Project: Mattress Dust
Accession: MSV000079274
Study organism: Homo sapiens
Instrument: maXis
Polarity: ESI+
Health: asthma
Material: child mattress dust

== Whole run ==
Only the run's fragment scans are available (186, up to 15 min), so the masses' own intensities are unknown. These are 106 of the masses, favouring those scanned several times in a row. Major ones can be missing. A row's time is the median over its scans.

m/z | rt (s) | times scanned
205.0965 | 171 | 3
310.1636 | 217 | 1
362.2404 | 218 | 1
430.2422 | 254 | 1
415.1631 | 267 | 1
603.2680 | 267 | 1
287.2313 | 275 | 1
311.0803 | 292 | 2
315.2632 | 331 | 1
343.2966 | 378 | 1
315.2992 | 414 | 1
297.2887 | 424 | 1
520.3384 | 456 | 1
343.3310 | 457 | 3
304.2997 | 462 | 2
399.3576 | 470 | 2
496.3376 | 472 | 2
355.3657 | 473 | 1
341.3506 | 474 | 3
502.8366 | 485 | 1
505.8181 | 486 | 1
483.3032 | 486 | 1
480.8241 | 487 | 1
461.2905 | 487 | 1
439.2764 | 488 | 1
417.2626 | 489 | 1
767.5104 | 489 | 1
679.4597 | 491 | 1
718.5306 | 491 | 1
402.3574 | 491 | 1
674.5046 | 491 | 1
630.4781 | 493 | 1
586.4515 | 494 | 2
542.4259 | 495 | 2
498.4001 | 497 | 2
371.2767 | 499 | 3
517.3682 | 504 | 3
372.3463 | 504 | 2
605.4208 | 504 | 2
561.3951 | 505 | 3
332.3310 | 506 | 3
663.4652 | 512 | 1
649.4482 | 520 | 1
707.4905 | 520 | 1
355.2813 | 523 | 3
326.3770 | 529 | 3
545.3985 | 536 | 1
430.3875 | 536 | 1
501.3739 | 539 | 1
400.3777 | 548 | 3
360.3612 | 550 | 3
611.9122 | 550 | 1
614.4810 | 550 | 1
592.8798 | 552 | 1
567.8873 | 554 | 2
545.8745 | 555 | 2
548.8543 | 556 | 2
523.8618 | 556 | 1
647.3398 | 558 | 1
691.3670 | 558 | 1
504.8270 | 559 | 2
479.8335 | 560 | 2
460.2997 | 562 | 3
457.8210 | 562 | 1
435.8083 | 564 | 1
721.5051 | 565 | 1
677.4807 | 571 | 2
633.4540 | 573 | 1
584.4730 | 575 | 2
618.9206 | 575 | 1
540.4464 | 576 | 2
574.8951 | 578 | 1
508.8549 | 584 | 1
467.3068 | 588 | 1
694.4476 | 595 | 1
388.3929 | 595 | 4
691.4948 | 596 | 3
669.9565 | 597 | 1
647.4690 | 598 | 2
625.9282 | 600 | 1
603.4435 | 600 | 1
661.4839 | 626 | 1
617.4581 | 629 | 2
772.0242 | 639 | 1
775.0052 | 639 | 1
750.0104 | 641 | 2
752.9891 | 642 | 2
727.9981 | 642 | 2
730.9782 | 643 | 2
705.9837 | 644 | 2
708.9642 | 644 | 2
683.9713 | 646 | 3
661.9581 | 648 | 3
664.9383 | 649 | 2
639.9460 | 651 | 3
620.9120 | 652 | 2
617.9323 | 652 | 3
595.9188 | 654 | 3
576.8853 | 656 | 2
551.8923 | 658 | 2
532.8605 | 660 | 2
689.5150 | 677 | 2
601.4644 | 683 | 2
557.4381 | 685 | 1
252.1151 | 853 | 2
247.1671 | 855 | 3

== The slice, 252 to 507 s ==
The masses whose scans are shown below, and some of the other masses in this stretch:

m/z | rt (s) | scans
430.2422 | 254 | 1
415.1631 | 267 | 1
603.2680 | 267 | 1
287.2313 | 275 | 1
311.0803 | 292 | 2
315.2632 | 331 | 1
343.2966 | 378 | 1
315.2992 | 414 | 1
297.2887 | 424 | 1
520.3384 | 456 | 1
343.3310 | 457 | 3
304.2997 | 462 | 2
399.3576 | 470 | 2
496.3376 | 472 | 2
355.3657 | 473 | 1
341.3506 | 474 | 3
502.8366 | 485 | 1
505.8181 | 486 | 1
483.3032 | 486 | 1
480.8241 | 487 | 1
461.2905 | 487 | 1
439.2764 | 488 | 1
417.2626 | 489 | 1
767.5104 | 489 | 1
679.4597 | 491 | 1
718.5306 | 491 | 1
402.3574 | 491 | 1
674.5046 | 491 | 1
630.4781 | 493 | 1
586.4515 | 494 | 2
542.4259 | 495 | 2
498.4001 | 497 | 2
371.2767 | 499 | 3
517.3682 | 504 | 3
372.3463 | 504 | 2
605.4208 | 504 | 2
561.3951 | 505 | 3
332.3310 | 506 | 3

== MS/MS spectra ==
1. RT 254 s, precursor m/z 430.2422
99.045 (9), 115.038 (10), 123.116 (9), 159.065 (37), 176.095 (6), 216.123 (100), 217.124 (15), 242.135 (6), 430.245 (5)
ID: Likely COC(=O)CCC(=O)OCCN1C(C)(C)CC(OC(=O)CCC(=O)OC)CC1(C)C (C21H35NO8, [M+H]+). Confidence 0.78.
Possible structures for C21H35NO8 [M+H]+ (probability):
COC(=O)CCC(=O)OCCN1C(C)(C)CC(OC(=O)CCC(=O)OC)CC1(C)C, p=0.78
not listed, p=0.22
Fragment ions:
430.245 = precursor
216.123 = C10H18NO4+
159.065 = C7H11O4+
123.116 = C9H15+
115.038 = C5H7O3+
99.045 = C5H7O2+

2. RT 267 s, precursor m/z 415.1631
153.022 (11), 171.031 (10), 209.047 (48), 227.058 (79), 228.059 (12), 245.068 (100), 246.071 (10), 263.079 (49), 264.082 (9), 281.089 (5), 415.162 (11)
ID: [M+H]+ of C22H23NO7; a weak lead is Noscapine, COc1ccc2c(c1OC)C(=O)OC2C1c2c(cc3c(c2OC)OCO3)CCN1C or something close to it. What was isolated is the M+1 isotope of that ion. Confidence 0.61.

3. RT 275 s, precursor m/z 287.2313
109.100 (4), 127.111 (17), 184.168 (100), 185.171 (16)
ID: Likely carboxymethyl-dimethyl-[3-(octanoylamino)propyl]azanium, CCCCCCCC(=O)NCCC[N+](C)(C)CC(=O)[O-] (C15H30N2O3, [M+H]+). Confidence 0.82.
Possible structures for C15H30N2O3 [M+H]+ (probability):
carboxymethyl-dimethyl-[3-(octanoylamino)propyl]azanium, CCCCCCCC(=O)NCCC[N+](C)(C)CC(=O)[O-], p=0.82
not listed, p=0.18
Fragment ions:
184.168 = C11H22NO+
127.111 = C8H15O+
109.100 = C8H13+

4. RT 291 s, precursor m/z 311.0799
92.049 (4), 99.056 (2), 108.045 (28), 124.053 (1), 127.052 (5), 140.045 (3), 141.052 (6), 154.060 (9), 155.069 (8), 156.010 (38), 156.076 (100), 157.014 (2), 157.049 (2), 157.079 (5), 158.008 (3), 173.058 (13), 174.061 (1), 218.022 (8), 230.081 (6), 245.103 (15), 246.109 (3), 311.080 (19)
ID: Likely Sulfadimethoxine, COc1cc(NS(=O)(=O)c2ccc(N)cc2)nc(OC)n1 (C12H14N4O4S, [M+H]+). Confidence 0.78. Class: Benzene and substituted derivatives.
Possible structures for C12H14N4O4S [M+H]+ (probability):
Sulfadimethoxine, COc1cc(NS(=O)(=O)c2ccc(N)cc2)nc(OC)n1, p=0.78
sulphamoprine, COc1cc(OC)nc(NS(=O)(=O)c2ccc(N)cc2)n1, p=0.09
Sulfadoxine, COc1ncnc(NS(=O)(=O)c2ccc(N)cc2)c1OC, p=0.05
not listed, p=0.08
Fragment ions:
311.080 = precursor
245.103 = C12H13N4O2+
156.076 = C6H10N3O2+
156.010 = C6H6NO2S+
155.069 = C8H11O3+
154.060 = C6H8N3O2+
127.052 = C5H7N2O2+
108.045 = C6H6NO+

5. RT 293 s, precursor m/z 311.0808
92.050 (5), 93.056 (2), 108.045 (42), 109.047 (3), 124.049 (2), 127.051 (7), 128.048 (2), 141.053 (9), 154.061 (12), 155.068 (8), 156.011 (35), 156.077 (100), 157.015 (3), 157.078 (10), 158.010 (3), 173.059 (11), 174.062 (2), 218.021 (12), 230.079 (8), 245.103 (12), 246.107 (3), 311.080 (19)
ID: Likely Sulfadimethoxine, COc1cc(NS(=O)(=O)c2ccc(N)cc2)nc(OC)n1 (C12H14N4O4S, [M+H]+). Confidence 0.78.
Possible structures for C12H14N4O4S [M+H]+ (probability):
Sulfadimethoxine, COc1cc(NS(=O)(=O)c2ccc(N)cc2)nc(OC)n1, p=0.78
sulphamoprine, COc1cc(OC)nc(NS(=O)(=O)c2ccc(N)cc2)n1, p=0.09
Sulfadoxine, COc1ncnc(NS(=O)(=O)c2ccc(N)cc2)c1OC, p=0.05
not listed, p=0.08
Fragment ions:
311.080 = precursor
245.103 = C12H13N4O2+
156.077 = C6H10N3O2+
156.011 = C6H6NO2S+
154.061 = C6H8N3O2+
141.053 = C7H9O3+
127.051 = C5H7N2O2+
108.045 = C6H6NO+
92.050 = C6H6N+

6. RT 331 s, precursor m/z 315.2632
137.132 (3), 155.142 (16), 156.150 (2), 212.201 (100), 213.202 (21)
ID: Tentatively 2-[3-(decanoylamino)propyl-dimethylazaniumyl]acetate, CCCCCCCCCC(=O)NCCC[N+](C)(C)CC(=O)[O-] (C17H34N2O3, [M+H]+). Confidence 0.54.
Possible structures for C17H34N2O3 [M+H]+ (probability):
2-[3-(decanoylamino)propyl-dimethylazaniumyl]acetate, CCCCCCCCCC(=O)NCCC[N+](C)(C)CC(=O)[O-], p=0.54
not listed, p=0.46
Fragment ions:
212.201 = C13H26NO+
155.142 = C10H19O+

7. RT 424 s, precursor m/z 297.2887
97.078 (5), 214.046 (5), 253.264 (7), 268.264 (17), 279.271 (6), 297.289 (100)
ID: Ion formula probably C18H37N2O+. A better scan would help confirm this. Confidence 0.87.
Fragment ions:
297.289 = precursor
268.264 = C17H34NO+
253.264 = C16H33N2+
97.078 = C5H9N2+

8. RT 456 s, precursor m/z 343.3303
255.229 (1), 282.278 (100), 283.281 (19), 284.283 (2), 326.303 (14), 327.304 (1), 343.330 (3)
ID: Likely formula C20H42N2O2 ([M+H]+, ion C20H43N2O2+). Confidence 0.99.
Fragment ions:
343.330 = precursor
326.303 = C20H40NO2+
282.278 = C18H36NO+

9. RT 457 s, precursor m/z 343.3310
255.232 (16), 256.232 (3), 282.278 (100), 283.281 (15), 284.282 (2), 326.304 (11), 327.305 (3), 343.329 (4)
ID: Likely formula C20H42N2O2 ([M+H]+, ion C20H43N2O2+). Confidence 0.99.
Fragment ions:
343.329 = precursor
326.304 = C20H40NO2+
282.278 = C18H36NO+
255.232 = C16H31O2+

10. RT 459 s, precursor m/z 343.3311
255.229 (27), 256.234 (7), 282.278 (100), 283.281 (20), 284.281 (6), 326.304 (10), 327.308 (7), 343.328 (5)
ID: Likely formula C20H42N2O2 ([M+H]+, ion C20H43N2O2+). Confidence 0.99.
Fragment ions:
343.328 = precursor
326.304 = C20H40NO2+
282.278 = C18H36NO+
255.229 = C16H31O2+

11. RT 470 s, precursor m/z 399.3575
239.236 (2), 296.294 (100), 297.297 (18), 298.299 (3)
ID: [M+H]+ of C23H46N2O3; probably pendecamaine, CCCCCCCCCCCCCCCC(=O)NCCC[N+](C)(C)CC(=O)[O-] or a near isomer. Confidence 0.80.
Fragment ions:
296.294 = C19H38NO+

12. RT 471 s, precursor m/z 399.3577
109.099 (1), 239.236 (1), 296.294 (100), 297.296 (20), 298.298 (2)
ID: [M+H]+ of C23H46N2O3; probably pendecamaine, CCCCCCCCCCCCCCCC(=O)NCCC[N+](C)(C)CC(=O)[O-] or a near isomer. Confidence 0.80.
Fragment ions:
296.294 = C19H38NO+

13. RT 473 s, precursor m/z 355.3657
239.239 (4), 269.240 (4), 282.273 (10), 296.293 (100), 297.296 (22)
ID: [M]+ of C22H47N2O; a weak lead is 3-(hexadecanoylamino)propyl-trimethylazanium, CCCCCCCCCCCCCCCC(=O)NCCC[N+](C)(C)C or something close to it. Confidence 0.50.
Fragment ions:
296.293 = C19H38NO+

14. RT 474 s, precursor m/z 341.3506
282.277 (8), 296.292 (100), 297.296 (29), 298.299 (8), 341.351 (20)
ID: [M+H]+ of C21H44N2O; probably N-[3-(dimethylamino)propyl]hexadecanamide, CCCCCCCCCCCCCCCC(=O)NCCCN(C)C or a near isomer. Confidence 0.74.
Fragment ions:
341.351 = precursor
296.292 = C19H38NO+
282.277 = C18H36NO+

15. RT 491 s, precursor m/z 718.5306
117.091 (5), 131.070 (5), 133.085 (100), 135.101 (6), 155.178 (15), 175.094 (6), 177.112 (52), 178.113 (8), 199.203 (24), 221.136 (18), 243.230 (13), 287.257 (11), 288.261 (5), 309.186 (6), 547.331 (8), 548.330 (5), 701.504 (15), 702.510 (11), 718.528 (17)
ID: [M+NH4]+ of C35H72O13; a weak lead is CCCCCCCCCCCOCCOCCOCCOCCOCCOCCOCCOCCOCCOCCOCCOCCO or something close to it. Confidence 0.51.
Possible structures for C35H72O13 [M+NH4]+ (probability):
CCCCCCCCCCCOCCOCCOCCOCCOCCOCCOCCOCCOCCOCCOCCOCCO, p=0.43
not listed, p=0.57
Fragment ions:
718.528 = precursor
701.504 = C35H73O13+
548.330 = C23H50NO13+
547.331 = C24H51O13+
309.186 = C21H25O2+
287.257 = C17H35O3+
243.230 = C15H31O2+
221.136 = C10H21O5+
199.203 = C13H27O+
175.094 = C8H15O4+
155.178 = C11H23+
135.101 = C6H15O3+
131.070 = C6H11O3+
117.091 = C6H13O2+

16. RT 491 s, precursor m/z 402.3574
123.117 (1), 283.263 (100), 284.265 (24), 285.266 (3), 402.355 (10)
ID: [M]+ of C23H48NO4; probably 2-hexadecanoyloxyethyl-bis(2-hydroxyethyl)-methylazanium, CCCCCCCCCCCCCCCC(=O)OCC[N+](C)(CCO)CCO or a near isomer. Confidence 0.70.
Fragment ions:
402.355 = precursor
283.263 = C18H35O2+

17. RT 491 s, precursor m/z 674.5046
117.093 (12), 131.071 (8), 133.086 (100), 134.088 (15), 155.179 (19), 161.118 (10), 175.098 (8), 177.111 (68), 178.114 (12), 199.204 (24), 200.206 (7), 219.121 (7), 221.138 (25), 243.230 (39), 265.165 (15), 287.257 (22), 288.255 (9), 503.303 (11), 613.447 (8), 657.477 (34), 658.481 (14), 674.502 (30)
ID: [M+NH4]+ of C33H68O12; a weak lead is CCCCCCCCCCCOCCOCCOCCOCCOCCOCCOCCOCCOCCOCCOCCO or something close to it. Confidence 0.53. Class: Organooxygen compounds.
Fragment ions:
674.502 = precursor
657.477 = C33H69O12+
613.447 = C31H65O11+
503.303 = C22H47O12+
288.255 = C16H34NO3+
287.257 = C17H35O3+
265.165 = C12H25O6+
243.230 = C15H31O2+
221.138 = C10H21O5+
219.121 = C10H19O5+
199.204 = C13H27O+
161.118 = C8H17O3+
155.179 = C11H23+
131.071 = C6H11O3+
117.093 = C6H13O2+

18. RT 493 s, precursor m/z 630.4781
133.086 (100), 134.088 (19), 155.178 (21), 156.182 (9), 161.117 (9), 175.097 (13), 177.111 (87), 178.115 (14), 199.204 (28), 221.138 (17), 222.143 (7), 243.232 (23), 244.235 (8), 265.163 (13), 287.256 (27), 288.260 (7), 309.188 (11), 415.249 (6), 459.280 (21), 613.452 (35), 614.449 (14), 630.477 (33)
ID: [M+NH4]+ of C31H64O11; a weak lead is CCCCCCCCCCCOCCOCCOCCOCCOCCOCCOCCOCCOCCOCCO or something close to it. Confidence 0.50.
Possible structures for C31H64O11 [M+NH4]+ (probability):
CCCCCCCCCCCOCCOCCOCCOCCOCCOCCOCCOCCOCCOCCO, p=0.23
not listed, p=0.77
Fragment ions:
630.477 = precursor
614.449 = C30H64NO11+
613.452 = C31H65O11+
459.280 = C20H43O11+
287.256 = C17H35O3+
265.163 = C12H25O6+
243.232 = C15H31O2+
221.138 = C10H21O5+
199.204 = C13H27O+
175.097 = C8H15O4+
161.117 = C8H17O3+
155.178 = C11H23+

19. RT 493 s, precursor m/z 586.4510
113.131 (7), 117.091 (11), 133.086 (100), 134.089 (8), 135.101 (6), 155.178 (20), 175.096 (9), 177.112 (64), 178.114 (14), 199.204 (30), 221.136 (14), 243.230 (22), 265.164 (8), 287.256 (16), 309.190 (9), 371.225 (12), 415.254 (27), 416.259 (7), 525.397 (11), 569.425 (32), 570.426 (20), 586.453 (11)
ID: Neutral losses: NH3 to 569.425. By mass alone: 155.178 C11H23+, 135.101 C6H15O3+, 113.131 C8H17+.

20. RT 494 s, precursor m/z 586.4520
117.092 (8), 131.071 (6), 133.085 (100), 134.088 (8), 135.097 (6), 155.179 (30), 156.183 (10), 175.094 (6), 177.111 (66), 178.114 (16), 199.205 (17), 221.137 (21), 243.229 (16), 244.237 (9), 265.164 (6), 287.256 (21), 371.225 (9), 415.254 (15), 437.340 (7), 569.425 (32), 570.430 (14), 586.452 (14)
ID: Neutral losses: NH3 to 569.425. By mass alone: 155.179 C11H23+.

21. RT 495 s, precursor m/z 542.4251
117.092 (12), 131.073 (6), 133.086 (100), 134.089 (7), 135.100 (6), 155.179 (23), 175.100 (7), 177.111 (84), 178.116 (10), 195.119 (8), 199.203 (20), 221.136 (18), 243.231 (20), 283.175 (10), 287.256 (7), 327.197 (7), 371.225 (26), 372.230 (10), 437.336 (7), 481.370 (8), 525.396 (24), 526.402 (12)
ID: Ion formula probably C27H60NO9+. Confidence 0.62.
Possible structures for C27H56O9 [M+NH4]+ (probability):
CCCCCCCCCCCOCCOCCOCCOCCOCCOCCOCCOCCO, p=0.34
not listed, p=0.66
Fragment ions:
525.396 = C27H57O9+
481.370 = C25H53O8+
371.225 = C16H35O9+
327.197 = C14H31O8+
287.256 = C17H35O3+
283.175 = C12H27O7+
243.231 = C15H31O2+
221.136 = C10H21O5+
199.203 = C13H27O+
155.179 = C11H23+
135.100 = C6H15O3+
117.092 = C6H13O2+

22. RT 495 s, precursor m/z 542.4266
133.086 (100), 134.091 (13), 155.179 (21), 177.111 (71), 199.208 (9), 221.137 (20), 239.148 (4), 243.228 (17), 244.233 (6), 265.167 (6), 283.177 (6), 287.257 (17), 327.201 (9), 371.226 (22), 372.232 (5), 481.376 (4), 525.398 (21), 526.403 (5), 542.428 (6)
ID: Ion formula probably C27H60NO9+. Confidence 0.66.
Possible structures for C27H56O9 [M+NH4]+ (probability):
CCCCCCCCCCCOCCOCCOCCOCCOCCOCCOCCOCCO, p=0.24
not listed, p=0.76
Fragment ions:
542.428 = precursor
525.398 = C27H57O9+
371.226 = C16H35O9+
327.201 = C14H31O8+
287.257 = C17H35O3+
283.177 = C12H27O7+
239.148 = C10H23O6+
221.137 = C10H21O5+
199.208 = C13H27O+
155.179 = C11H23+

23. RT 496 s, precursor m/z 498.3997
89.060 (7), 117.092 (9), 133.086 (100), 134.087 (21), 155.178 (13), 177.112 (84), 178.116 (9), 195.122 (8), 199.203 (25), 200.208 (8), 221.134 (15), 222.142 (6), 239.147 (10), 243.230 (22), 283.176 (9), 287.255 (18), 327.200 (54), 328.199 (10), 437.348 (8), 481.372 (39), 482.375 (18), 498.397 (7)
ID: Likely formula C25H52O8 ([M+NH4]+, ion C25H56NO8+). Confidence 0.83.
Possible structures for C25H52O8 [M+NH4]+ (probability):
CCCCCCCCCCCOCCOCCOCCOCCOCCOCCOCCO, p=0.50
not listed, p=0.50
Fragment ions:
498.397 = precursor
481.372 = C25H53O8+
437.348 = C23H49O7+
328.199 = C13H30NO8+
327.200 = C14H31O8+
283.176 = C12H27O7+
243.230 = C15H31O2+
239.147 = C10H23O6+
199.203 = C13H27O+
195.122 = C8H19O5+
155.178 = C11H23+
117.092 = C6H13O2+
89.060 = C4H9O2+

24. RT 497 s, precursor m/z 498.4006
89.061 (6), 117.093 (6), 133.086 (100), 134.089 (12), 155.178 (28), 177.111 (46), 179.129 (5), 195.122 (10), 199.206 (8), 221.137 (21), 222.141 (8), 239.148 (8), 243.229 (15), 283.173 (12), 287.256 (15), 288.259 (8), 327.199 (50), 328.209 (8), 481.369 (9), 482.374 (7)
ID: Ion formula probably C25H56NO8+. Confidence 0.76.
Fragment ions:
482.374 = C24H52NO8+
481.369 = C25H53O8+
327.199 = C14H31O8+
283.173 = C12H27O7+
239.148 = C10H23O6+
221.137 = C10H21O5+
199.206 = C13H27O+
195.122 = C8H19O5+
179.129 = C8H19O4+
155.178 = C11H23+
89.061 = C4H9O2+

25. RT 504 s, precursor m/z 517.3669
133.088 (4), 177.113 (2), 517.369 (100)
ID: Ion formula probably C26H54NaO8+. This ion alone may not settle the call.

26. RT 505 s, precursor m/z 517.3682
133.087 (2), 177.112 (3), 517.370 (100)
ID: Likely formula C26H54O8 ([M+Na]+, ion C26H54NaO8+). This ion alone may not settle the call. Confidence 0.84.

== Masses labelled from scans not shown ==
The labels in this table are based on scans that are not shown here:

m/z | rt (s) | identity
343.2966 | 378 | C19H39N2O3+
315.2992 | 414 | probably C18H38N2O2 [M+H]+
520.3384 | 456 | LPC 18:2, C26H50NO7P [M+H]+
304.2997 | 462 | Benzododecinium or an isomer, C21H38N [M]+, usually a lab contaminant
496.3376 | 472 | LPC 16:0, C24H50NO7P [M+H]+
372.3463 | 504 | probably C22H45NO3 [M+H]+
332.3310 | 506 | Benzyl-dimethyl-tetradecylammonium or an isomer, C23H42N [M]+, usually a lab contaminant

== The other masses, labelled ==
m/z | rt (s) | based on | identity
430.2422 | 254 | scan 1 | likely COC(=O)CCC(=O)OCCN1C(C)(C)CC(OC(=O)CCC(=O)OC)CC1(C)C, C21H35NO8 [M+H]+, usually a lab contaminant
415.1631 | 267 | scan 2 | perhaps an isotope peak of C22H24NO7+
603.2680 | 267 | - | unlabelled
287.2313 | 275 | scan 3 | likely carboxymethyl-dimethyl-[3-(octanoylamino)propyl]azanium, C15H30N2O3 [M+H]+, usually a lab contaminant
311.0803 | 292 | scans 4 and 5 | likely Sulfadimethoxine, C12H14N4O4S [M+H]+, often an added standard
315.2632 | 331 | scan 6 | tentatively 2-[3-(decanoylamino)propyl-dimethylazaniumyl]acetate, C17H34N2O3 [M+H]+, usually a lab contaminant
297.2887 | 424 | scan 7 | tentatively C18H37N2O+
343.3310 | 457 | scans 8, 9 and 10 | probably C20H42N2O2 [M+H]+
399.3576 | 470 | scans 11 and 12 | likely pendecamaine or an isomer, C23H46N2O3 [M+H]+, usually a lab contaminant
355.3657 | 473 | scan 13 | tentatively 3-(hexadecanoylamino)propyl-trimethylazanium or an isomer, C22H47N2O [M]+, usually a lab contaminant
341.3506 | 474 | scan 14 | likely N-[3-(dimethylamino)propyl]hexadecanamide or an isomer, C21H44N2O [M+H]+, usually a lab contaminant
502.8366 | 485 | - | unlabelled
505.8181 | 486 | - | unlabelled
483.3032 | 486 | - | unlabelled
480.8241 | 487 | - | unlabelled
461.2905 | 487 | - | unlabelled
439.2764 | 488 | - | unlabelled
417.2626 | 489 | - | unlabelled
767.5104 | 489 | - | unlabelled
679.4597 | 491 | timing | probably [M+Na]+ of the molecule that gives 674.5046 (C33H68O12), usually a lab contaminant
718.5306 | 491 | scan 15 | tentatively CCCCCCCCCCCOCCOCCOCCOCCOCCOCCOCCOCCOCCOCCOCCOCCO or an isomer, C35H72O13 [M+NH4]+, usually a lab contaminant
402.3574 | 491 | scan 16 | likely 2-hexadecanoyloxyethyl-bis(2-hydroxyethyl)-methylazanium or an isomer, C23H48NO4 [M]+, usually a lab contaminant
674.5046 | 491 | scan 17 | tentatively CCCCCCCCCCCOCCOCCOCCOCCOCCOCCOCCOCCOCCOCCOCCO or an isomer, C33H68O12 [M+NH4]+, usually a lab contaminant
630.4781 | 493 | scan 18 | tentatively CCCCCCCCCCCOCCOCCOCCOCCOCCOCCOCCOCCOCCOCCO or an isomer, C31H64O11 [M+NH4]+, usually a lab contaminant
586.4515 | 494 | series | likely an ethoxylated polymer, in a series with steps of C2H4O
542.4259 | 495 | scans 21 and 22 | tentatively C27H60NO9+, in a PEG-type series, so probably a contaminant
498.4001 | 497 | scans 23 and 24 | probably C25H52O8 [M+NH4]+, in a PEG-type series, so probably a contaminant
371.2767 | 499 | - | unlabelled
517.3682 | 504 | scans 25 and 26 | probably C26H54O8 [M+Na]+
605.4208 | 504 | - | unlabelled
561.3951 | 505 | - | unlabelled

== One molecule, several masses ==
- At 491 s, 2 masses probably come from one molecule, tentatively CCCCCCCCCCCOCCOCCOCCOCCOCCOCCOCCOCCOCCOCCOCCO or an isomer (C33H68O12), usually a lab contaminant: 674.5046 [M+NH4]+ and 679.4597 [M+Na]+.